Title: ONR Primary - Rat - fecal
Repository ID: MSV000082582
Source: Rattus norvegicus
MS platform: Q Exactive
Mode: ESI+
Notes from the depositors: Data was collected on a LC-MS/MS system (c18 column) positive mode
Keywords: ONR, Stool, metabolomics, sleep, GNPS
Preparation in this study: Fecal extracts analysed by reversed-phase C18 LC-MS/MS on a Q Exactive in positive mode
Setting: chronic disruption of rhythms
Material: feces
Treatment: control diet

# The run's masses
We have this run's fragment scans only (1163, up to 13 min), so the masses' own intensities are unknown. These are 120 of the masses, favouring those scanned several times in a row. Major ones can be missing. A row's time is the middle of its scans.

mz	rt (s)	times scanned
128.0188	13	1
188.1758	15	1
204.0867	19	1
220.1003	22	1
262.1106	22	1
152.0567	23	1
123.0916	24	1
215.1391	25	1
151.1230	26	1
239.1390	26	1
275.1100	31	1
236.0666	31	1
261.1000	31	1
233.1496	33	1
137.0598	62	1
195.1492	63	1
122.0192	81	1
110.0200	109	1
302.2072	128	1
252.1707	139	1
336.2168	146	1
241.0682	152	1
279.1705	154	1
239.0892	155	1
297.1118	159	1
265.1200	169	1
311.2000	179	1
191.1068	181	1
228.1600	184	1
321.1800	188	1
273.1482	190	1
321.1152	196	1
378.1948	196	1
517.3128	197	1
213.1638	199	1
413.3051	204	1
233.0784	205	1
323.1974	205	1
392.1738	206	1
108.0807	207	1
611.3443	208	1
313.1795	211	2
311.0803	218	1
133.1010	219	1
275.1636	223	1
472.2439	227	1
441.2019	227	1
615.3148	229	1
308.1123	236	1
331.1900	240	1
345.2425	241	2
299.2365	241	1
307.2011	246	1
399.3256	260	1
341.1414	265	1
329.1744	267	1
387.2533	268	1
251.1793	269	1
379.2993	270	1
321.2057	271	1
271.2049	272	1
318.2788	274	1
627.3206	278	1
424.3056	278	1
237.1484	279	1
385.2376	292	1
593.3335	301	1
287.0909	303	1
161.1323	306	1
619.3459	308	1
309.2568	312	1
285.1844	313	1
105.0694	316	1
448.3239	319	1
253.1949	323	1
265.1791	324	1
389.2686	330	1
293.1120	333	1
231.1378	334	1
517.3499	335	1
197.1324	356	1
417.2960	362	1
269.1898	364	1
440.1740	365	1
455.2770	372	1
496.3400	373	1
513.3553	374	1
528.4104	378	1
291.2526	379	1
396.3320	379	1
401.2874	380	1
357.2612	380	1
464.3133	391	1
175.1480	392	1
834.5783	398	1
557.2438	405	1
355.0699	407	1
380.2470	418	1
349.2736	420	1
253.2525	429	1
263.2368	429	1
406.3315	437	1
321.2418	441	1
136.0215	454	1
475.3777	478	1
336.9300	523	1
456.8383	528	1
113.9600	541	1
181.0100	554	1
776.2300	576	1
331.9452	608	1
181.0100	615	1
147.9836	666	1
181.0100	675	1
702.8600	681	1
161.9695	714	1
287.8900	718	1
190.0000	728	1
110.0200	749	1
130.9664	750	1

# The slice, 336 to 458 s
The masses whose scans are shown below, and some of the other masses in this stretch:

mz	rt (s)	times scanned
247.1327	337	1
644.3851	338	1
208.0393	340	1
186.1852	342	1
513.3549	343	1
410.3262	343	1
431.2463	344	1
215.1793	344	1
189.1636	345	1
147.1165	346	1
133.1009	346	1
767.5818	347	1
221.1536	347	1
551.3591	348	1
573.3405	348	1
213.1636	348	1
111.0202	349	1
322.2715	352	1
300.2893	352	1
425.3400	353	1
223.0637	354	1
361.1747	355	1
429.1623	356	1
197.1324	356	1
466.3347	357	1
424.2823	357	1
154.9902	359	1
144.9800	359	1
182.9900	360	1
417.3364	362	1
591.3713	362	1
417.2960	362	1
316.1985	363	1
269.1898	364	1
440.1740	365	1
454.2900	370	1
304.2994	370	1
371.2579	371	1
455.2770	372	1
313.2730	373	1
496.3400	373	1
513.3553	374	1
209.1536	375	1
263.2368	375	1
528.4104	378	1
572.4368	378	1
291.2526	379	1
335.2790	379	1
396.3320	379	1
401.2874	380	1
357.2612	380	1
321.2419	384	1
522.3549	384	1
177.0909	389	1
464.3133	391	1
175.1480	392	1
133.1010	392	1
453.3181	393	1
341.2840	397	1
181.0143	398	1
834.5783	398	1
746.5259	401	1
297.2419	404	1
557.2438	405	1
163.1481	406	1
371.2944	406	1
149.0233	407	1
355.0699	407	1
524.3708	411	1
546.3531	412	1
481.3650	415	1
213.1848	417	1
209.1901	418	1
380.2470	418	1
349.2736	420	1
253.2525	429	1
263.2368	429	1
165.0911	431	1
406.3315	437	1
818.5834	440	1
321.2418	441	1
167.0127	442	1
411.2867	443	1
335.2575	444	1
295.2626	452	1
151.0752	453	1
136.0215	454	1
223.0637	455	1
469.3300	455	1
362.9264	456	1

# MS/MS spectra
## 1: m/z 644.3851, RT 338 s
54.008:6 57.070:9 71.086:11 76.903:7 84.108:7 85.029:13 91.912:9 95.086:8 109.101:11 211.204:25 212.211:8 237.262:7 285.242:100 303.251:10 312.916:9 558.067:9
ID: Tentative composition C29H58NO14+.
Annotated peaks: 57.070 = C4H9+; 71.086 = C5H11+; 85.029 = C4H5O2+; 95.086 = C7H11+; 109.101 = C8H13+; 285.242 = C17H33O3+

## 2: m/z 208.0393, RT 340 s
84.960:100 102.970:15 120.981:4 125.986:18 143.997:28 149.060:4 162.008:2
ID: Reads as calcium adduct ion (CaC7H10N3O2+). Estimated probability 0.80.

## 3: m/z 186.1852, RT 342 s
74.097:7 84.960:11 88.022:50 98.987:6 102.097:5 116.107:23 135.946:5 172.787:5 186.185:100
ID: C11H24NO+; most likely C11H23NO as [M+H]+. No structure assigned.

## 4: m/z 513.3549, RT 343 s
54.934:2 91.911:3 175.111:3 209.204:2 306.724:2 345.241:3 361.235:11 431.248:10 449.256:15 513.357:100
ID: Tentative composition C30H50NaO5+. This scan alone may not settle the call.

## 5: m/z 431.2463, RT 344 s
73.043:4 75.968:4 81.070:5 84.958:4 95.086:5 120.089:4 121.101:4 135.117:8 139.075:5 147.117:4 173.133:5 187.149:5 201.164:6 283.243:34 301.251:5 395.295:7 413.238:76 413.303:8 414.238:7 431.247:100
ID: Losses from the precursor: H2O to 413.238. Small ions: 173.133 C13H17+, 147.117 C11H15+, 135.117 C10H15+, 121.101 C9H13+, 95.086 C7H11+, 81.070 C6H9+. Ranked ion formulas (unconfirmed): C22H39O6S+, score 0.40.

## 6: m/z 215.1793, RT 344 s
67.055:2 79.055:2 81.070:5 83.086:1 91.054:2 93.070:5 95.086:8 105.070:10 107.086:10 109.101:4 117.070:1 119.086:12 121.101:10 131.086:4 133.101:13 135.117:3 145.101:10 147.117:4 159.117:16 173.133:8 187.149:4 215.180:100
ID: Composition C16H23+; not identified further. Estimated probability 1.00.
Annotated peaks: 67.055 = C5H7+ loss of C11H16; 79.055 = C6H7+ loss of C10H16; 81.070 = C6H9+ loss of C10H14; 83.086 = C6H11+ loss of C10H12; 91.054 = C7H7+ loss of C9H16; 93.070 = C7H9+ loss of C9H14; 95.086 = C7H11+ loss of C9H12; 105.070 = C8H9+ loss of C8H14; 107.086 = C8H11+ loss of C8H12; 109.101 = C8H13+ loss of C8H10; 117.070 = C9H9+ loss of C7H14; 119.086 = C9H11+ loss of C7H12; 121.101 = C9H13+ loss of C7H10; 131.086 = C10H11+ loss of C6H12; 133.101 = C10H13+ loss of C6H10; 135.117 = C10H15+ loss of C6H8; 145.101 = C11H13+ loss of C5H10; 147.117 = C11H15+ loss of C5H8; 159.117 = C12H15+ loss of C4H8; 173.133 = C13H17+ loss of C3H6; 187.149 = C14H19+ loss of C2H4; 215.180 = precursor

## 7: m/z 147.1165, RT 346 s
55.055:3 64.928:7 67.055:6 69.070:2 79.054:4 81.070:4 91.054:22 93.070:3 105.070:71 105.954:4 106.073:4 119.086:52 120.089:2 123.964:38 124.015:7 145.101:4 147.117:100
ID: Composition C11H15+; not identified further. Estimated probability 1.00.
Annotated peaks: 55.055 = C4H7+ loss of C7H8; 67.055 = C5H7+ loss of C6H8; 79.054 = C6H7+ loss of C5H8; 81.070 = C6H9+ loss of C5H6; 91.054 = C7H7+ loss of C4H8; 93.070 = C7H9+ loss of C4H6; 105.070 = C8H9+ loss of C3H6; 119.086 = C9H11+ loss of C2H4; 147.117 = precursor

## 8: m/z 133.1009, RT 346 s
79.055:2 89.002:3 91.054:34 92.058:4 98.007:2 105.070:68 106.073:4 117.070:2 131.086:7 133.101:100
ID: Composition C10H13+; not identified further. Estimated probability 1.00.
Annotated peaks: 91.054 = C7H7+ loss of C3H6; 105.070 = C8H9+ loss of C2H4; 133.101 = precursor

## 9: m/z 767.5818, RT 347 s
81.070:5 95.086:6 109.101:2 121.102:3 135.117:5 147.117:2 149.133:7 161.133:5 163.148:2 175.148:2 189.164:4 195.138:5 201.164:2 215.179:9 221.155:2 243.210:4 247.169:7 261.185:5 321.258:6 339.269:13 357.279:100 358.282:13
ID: [M+H]+ of C48H78O7; a weak lead is CC(CCC(=O)OC1CCC2(C)C(CCC3C2CC(O)C2(C)C(C(C)CCC(=O)O)CCC32)C1)C1CCC2C3CCC4CC(O)CCC4(C)C3CC(O)C12C or something close to it. Estimated probability 0.51. Class: Steroids and steroid derivatives.
Annotated peaks: 81.070 = C6H9+; 95.086 = C7H11+; 135.117 = C10H15+; 149.133 = C11H17+; 161.133 = C12H17+; 189.164 = C14H21+; 195.138 = C12H19O2+; 215.179 = C16H23+; 243.210 = C18H27+; 247.169 = C16H23O2+; 261.185 = C17H25O2+; 321.258 = C24H33+; 339.269 = C24H35O+; 357.279 = C24H37O2+

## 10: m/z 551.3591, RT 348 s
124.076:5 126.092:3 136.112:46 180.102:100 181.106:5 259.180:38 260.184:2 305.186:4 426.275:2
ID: Small ions: 136.112 C9H14N+, 124.076 C7H10NO+. Ranked ion formulas (unconfirmed): C32H47N4O4+, score 0.11.

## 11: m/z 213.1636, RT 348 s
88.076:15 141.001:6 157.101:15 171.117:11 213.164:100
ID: Composition C16H21+; not identified further. This scan alone may not settle the call. Estimated probability 0.97.
Possible structures for C16H22O [M+H-H2O]+ (probability): 1,1,4a-trimethyl-3,4,9,9a-tetrahydro-2H-fluoren-9-ol, CC1(C)CCCC2(C)c3ccccc3C(O)C12, p=7%; 1,4a-dimethyl-2,3,4,9,10,10a-hexahydrophenanthren-1-ol, CC1(O)CCCC2(C)c3ccccc3CCC12, p=6%; 2,4a-dimethyl-1,3,4,9,10,10a-hexahydrophenanthren-2-ol, CC1(O)CCC2(C)c3ccccc3CCC2C1, p=5%; something else, p=82%
Annotated peaks: 157.101 = C12H13+ loss of C4H8; 171.117 = C13H15+ loss of C3H6; 213.164 = precursor

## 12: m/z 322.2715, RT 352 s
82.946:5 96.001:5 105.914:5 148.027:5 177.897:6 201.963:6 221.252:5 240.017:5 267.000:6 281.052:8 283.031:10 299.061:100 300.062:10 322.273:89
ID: Likely siloxane background ion. Estimated probability 0.95.

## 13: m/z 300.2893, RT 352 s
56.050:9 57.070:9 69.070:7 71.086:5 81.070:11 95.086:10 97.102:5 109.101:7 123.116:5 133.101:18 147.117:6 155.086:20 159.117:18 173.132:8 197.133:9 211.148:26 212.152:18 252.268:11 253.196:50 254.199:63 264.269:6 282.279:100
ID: C18H38NO2+; most likely C18H37NO2 as [M+H]+. No structure assigned.

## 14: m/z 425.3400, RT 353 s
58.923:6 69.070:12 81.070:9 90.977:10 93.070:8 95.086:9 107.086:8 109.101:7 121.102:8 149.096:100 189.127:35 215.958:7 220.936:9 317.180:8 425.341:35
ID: Tentatively alpha-Tocotrienol, CC(C)=CCCC(C)=CCCC(C)=CCCC1(C)CCc2c(C)c(O)c(C)c(C)c2O1 (C29H44O2, [M+H]+). Estimated probability 0.62. Class: Prenol lipids.
Possible structures for C29H44O2 [M+H]+ (probability): alpha-Tocotrienol, CC(C)=CCCC(C)=CCCC(C)=CCCC1(C)CCc2c(C)c(O)c(C)c(C)c2O1, p=62%; something else, p=38%
Annotated peaks: 69.070 = C5H9+; 81.070 = C6H9+; 93.070 = C7H9+; 95.086 = C7H11+; 107.086 = C8H11+; 109.101 = C8H13+; 121.102 = C9H13+; 149.096 = C10H13O+; 189.127 = C13H17O+; 425.341 = precursor

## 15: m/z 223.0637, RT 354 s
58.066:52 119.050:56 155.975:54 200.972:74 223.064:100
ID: Likely inorganic or metal-containing ion. This scan alone may not settle the call. Estimated probability 0.78.

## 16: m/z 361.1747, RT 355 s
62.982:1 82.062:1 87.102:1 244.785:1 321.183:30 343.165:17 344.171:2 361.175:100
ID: Losses from the precursor: H2O to 343.165. Ranked ion formulas (unconfirmed): C19H25N2O5+, score 0.70. If right, neutral C19H24N2O5, [M+H]+.

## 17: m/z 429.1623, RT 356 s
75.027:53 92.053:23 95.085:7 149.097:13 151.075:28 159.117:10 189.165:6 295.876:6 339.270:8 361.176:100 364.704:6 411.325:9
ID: Small ions: 159.117 C12H15+, 149.097 C10H13O+, 95.085 C7H11+.

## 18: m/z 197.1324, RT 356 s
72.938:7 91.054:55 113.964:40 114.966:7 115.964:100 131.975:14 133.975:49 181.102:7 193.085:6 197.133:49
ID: Tentative composition C15H17+. This scan alone may not settle the call. Some main peaks are unassigned, so the spectrum may be mixed.

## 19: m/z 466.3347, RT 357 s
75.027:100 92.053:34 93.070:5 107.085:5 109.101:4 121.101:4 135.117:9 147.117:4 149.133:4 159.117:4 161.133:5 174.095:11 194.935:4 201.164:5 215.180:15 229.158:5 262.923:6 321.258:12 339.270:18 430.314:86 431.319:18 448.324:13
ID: [M+H]+ of C27H47NO3S; a weak lead is CSCCNC(=O)CCC(C)C1CCC2C3CCC4CC(O)CCC4(C)C3CC(O)C12C or something close to it. Estimated probability 0.52. Class: Steroids and steroid derivatives.
Possible structures for C27H47NO3S [M+H]+ (probability): CSCCNC(=O)CCC(C)C1CCC2C3CCC4CC(O)CCC4(C)C3CC(O)C12C, p=30%; CSCCNC(=O)CCC(C)C1CCC2C3C(O)CC4CC(O)CCC4(C)C3CCC12C, p=19%; something else, p=51%
Annotated peaks: 75.027 = C3H7S+; 92.053 = C3H10NS+; 93.070 = C7H9+; 107.085 = C8H11+; 135.117 = C10H15+; 147.117 = C11H15+; 149.133 = C11H17+; 159.117 = C12H15+; 161.133 = C12H17+; 174.095 = C8H16NOS+; 201.164 = C15H21+; 215.180 = C16H23+; 229.158 = C16H21O+; 321.258 = C24H33+; 339.270 = C24H35O+; 430.314 = C27H44NOS+ loss of 2 H2O; 448.324 = C27H46NO2S+ loss of H2O

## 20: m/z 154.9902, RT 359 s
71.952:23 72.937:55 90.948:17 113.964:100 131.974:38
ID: Likely inorganic or metal-containing ion. Estimated probability 0.80.

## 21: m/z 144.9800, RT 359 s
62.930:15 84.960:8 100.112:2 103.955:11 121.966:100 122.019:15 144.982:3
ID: Likely inorganic or metal-containing ion. Estimated probability 0.80.

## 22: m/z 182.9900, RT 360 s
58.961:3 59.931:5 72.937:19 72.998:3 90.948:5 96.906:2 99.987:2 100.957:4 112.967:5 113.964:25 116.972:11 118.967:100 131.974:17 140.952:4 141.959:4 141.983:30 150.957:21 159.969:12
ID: Likely inorganic or metal-containing ion. Estimated probability 0.80.

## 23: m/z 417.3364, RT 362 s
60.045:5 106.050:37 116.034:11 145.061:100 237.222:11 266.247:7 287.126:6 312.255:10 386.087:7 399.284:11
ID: Tentative composition C27H45O3+. This scan alone may not settle the call. Some main peaks are unassigned, so the spectrum may be mixed.

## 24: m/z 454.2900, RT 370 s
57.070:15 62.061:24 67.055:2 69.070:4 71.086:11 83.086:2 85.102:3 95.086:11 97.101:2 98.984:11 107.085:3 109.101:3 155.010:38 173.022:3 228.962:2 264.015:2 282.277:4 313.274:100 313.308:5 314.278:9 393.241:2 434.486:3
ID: Level 3: C21H44NO7P | [M+H]+ | LPE 16:0 or isomer. Belongs to lysophosphatidylethanolamine.
Annotated peaks: 57.070 = C4H9+; 62.061 = C2H8NO+; 67.055 = C5H7+; 69.070 = C5H9+; 71.086 = C5H11+; 83.086 = C6H11+; 85.102 = C6H13+; 95.086 = C7H11+; 97.101 = C7H13+; 98.984 = H4O4P+; 109.101 = C8H13+; 155.010 = C3H8O5P+; 173.022 = C3H10O6P+; 313.274 = C19H37O3+ loss of C2H8NO4P; 393.241 = C19H38O6P+ loss of C2H7NO

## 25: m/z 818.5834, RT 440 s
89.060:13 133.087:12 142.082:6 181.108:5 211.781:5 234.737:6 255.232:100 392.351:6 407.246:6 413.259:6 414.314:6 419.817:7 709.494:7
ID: Likely CCCCCCCCCCCCCC(=O)OCCOCCOCCOCCOCCOCCOCCOCCOCCOCCOCCOCCOCCO or a close isomer (C40H80O15, [M+NH4]+). Estimated probability 0.73. Class: Fatty Acyls. This scan alone may not settle the call.
Annotated peaks: 89.060 = C4H9O2+; 133.087 = C6H13O3+; 181.108 = C7H17O5+; 255.232 = C16H31O2+

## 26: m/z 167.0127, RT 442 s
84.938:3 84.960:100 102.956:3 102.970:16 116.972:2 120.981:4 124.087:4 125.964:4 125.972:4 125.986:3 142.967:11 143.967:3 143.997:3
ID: Likely inorganic or metal-containing ion. Estimated probability 0.80.

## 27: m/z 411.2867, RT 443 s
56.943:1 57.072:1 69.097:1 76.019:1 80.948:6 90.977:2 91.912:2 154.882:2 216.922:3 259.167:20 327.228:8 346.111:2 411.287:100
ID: C25H40NaO3+; most likely C25H40O3 as [M+Na]+. No structure assigned. Estimated probability 0.73. Class: Prenol lipids. This scan alone may not settle the call.
Possible structures for C25H40O3 [M+Na]+ (probability): CCC1CC(CC)C2C3CC(CC3C(=O)OCOCC3(C)CC4CCC3C4)C12, p=9%; CCC1CC(CC)C2C3CC(CC3C(=O)OCOC3(CC)CC4CCC3C4)C12, p=8%; something else, p=83%
Annotated peaks: 259.167 = C15H24NaO2+ loss of C10H16O; 327.228 = C20H32NaO2+ loss of C5H8O; 411.287 = precursor

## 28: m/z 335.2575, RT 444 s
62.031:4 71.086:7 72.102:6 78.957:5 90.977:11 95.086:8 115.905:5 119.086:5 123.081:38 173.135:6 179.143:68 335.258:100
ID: Composition C21H35O3+; not identified further. Estimated probability 0.99.
Annotated peaks: 71.086 = C5H11+; 95.086 = C7H11+; 119.086 = C9H11+; 123.081 = C8H11O+; 179.143 = C12H19O+ loss of C9H16O2; 335.258 = precursor

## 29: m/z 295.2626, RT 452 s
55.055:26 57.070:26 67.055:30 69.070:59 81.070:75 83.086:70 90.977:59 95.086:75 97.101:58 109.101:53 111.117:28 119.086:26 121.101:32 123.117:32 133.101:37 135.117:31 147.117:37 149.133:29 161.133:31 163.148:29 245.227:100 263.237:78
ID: Tentatively the lipid FA 18:1;O methyl ester (C19H36O3, [M+H-H2O]+). Estimated probability 0.66.
Annotated peaks: 55.055 = C4H7+; 57.070 = C4H9+; 67.055 = C5H7+; 69.070 = C5H9+; 81.070 = C6H9+; 83.086 = C6H11+; 95.086 = C7H11+; 97.101 = C7H13+ loss of C12H22O2; 109.101 = C8H13+ loss of C11H22O2; 111.117 = C8H15+ loss of C11H20O2; 119.086 = C9H11+; 121.101 = C9H13+ loss of C10H22O2; 123.117 = C9H15+ loss of C10H20O2; 133.101 = C10H13+; 135.117 = C10H15+ loss of C9H20O2; 147.117 = C11H15+; 149.133 = C11H17+ loss of C8H18O2; 161.133 = C12H17+; 163.148 = C12H19+ loss of C7H16O2; 245.227 = C18H29+; 263.237 = C18H31O+ loss of CH4O

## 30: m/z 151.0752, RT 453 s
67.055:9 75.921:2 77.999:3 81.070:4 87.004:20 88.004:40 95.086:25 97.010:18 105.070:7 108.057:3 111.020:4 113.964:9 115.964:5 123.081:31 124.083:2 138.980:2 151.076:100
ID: Composition C9H11O2+; not identified further. This scan alone may not settle the call.

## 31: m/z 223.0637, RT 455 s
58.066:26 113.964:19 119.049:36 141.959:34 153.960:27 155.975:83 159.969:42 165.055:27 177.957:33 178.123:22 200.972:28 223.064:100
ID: Likely inorganic or metal-containing ion. Estimated probability 0.80.

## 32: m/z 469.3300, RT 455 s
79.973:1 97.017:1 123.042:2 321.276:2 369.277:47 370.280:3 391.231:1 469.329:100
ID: C28H46NaO4+; most likely C28H46O4 as [M+Na]+. No structure assigned. Estimated probability 0.74.
Annotated peaks: 123.042 = C5H8NaO2+; 321.276 = C19H38NaO2+ loss of C9H8O2; 369.277 = C23H38NaO2+ loss of C5H8O2; 469.329 = precursor

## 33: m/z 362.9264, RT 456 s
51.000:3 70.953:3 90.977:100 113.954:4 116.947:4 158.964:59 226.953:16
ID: Likely salt cluster ion. Estimated probability 0.94.

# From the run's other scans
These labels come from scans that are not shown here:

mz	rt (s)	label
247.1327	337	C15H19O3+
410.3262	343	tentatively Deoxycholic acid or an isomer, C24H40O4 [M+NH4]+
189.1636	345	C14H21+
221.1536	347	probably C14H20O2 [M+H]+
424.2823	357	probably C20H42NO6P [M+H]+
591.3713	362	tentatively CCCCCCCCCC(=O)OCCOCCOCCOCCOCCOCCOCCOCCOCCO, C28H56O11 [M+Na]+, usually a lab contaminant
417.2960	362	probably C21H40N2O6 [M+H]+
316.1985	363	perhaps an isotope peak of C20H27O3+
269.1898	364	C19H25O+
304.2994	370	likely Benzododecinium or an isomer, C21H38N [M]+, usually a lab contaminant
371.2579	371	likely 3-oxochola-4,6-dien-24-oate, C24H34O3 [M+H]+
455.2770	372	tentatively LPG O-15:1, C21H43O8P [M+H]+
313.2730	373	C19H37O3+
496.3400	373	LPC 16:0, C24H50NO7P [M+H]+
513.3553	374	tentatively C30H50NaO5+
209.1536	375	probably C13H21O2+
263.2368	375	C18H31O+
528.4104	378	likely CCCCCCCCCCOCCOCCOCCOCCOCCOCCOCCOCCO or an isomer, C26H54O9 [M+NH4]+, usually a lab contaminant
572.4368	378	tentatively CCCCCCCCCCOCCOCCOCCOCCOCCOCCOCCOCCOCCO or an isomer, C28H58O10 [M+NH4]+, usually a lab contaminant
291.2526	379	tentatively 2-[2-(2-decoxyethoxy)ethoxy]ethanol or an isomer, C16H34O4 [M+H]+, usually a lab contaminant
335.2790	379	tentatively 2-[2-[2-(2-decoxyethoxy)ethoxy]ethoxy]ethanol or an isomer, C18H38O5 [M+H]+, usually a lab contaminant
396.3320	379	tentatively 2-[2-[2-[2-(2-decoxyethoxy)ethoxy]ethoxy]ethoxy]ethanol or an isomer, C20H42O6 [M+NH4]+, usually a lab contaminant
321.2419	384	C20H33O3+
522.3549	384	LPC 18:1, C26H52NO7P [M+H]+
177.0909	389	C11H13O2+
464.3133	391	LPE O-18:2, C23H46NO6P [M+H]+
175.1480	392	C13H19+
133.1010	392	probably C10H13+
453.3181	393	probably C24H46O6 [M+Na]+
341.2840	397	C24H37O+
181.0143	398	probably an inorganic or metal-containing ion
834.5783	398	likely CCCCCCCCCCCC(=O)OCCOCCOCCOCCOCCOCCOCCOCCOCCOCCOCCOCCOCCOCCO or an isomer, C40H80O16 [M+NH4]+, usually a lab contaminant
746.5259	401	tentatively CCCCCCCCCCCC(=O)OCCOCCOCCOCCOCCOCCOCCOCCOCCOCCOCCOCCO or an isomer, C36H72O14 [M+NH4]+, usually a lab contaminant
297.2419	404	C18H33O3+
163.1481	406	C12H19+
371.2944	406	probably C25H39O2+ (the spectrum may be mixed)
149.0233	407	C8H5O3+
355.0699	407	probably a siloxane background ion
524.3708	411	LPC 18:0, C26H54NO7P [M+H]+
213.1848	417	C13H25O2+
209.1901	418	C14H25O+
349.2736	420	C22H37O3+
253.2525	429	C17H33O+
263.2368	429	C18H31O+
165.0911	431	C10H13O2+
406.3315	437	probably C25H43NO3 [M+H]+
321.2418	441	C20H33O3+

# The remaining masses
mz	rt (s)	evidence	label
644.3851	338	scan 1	tentatively C29H58NO14+
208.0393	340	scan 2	probably a calcium adduct ion
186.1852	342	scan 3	probably C11H23NO [M+H]+
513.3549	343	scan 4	tentatively C30H50NaO5+
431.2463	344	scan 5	unassigned
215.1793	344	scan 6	C16H23+
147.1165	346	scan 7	C11H15+
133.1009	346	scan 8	C10H13+
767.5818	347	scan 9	tentatively CC(CCC(=O)OC1CCC2(C)C(CCC3C2CC(O)C2(C)C(C(C)CCC(=O)O)CCC32)C1)C1CCC2C3CCC4CC(O)CCC4(C)C3CC(O)C12C or an isomer, C48H78O7 [M+H]+
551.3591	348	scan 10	unassigned
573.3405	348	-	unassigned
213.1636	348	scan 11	probably C16H21+
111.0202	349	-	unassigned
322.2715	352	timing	probably [M+Na]+ of the molecule that gives 300.2893 (C18H37NO2)
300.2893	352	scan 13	probably C18H37NO2 [M+H]+
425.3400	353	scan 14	tentatively alpha-Tocotrienol, C29H44O2 [M+H]+
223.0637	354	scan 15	probably an inorganic or metal-containing ion
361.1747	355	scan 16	unassigned
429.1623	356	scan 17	unassigned
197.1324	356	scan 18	tentatively C15H17+ (the spectrum may be mixed)
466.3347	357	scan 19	tentatively CSCCNC(=O)CCC(C)C1CCC2C3CCC4CC(O)CCC4(C)C3CC(O)C12C or an isomer, C27H47NO3S [M+H]+
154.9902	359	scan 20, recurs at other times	probably an inorganic or metal-containing ion (perhaps background, or a peak's tail)
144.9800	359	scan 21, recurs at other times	probably an inorganic or metal-containing ion (perhaps background, or a peak's tail)
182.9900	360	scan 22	probably an inorganic or metal-containing ion
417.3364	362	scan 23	tentatively C27H45O3+ (the spectrum may be mixed)
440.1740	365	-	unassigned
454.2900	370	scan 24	tentatively LPE 16:0 or an isomer, C21H44NO7P [M+H]+
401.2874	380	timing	probably [M+Na]+ of the molecule that gives 396.3320 (C20H42O6), usually a lab contaminant
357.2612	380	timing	probably [M+Na]+ of the molecule that gives 335.2790 (C18H38O5), usually a lab contaminant
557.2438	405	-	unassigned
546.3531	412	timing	probably [M+Na]+ of the molecule that gives 524.3708 (LPC 18:0)
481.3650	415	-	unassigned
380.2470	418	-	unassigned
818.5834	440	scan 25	likely CCCCCCCCCCCCCC(=O)OCCOCCOCCOCCOCCOCCOCCOCCOCCOCCOCCOCCOCCO or an isomer, C40H80O15 [M+NH4]+, usually a lab contaminant
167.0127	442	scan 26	probably an inorganic or metal-containing ion
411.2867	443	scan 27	probably C25H40O3 [M+Na]+
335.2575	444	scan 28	C21H35O3+
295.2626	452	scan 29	tentatively FA 18:1;O methyl ester, C19H36O3 [M+H-H2O]+
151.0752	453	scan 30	probably C9H11O2+
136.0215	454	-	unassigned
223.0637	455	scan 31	probably an inorganic or metal-containing ion
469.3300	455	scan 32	probably C28H46O4 [M+Na]+
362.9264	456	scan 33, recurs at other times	probably a salt cluster ion (perhaps background, or a peak's tail)

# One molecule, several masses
- At 352 s, 2 masses probably come from one molecule, C18H37NO2: 300.2893 [M+H]+ and 322.2715 [M+Na]+.
- At 379 s, 2 masses probably come from one molecule, tentatively 2-[2-[2-(2-decoxyethoxy)ethoxy]ethoxy]ethanol or an isomer (C18H38O5), usually a lab contaminant: 335.2790 [M+H]+ and 357.2612 [M+Na]+.
- At 379 s, 2 masses probably come from one molecule, tentatively 2-[2-[2-[2-(2-decoxyethoxy)ethoxy]ethoxy]ethoxy]ethanol or an isomer (C20H42O6), usually a lab contaminant: 396.3320 [M+NH4]+ and 401.2874 [M+Na]+.
- At 411 s, 2 masses probably come from one molecule, LPC 18:0 (C26H54NO7P): 524.3708 [M+H]+ and 546.3531 [M+Na]+.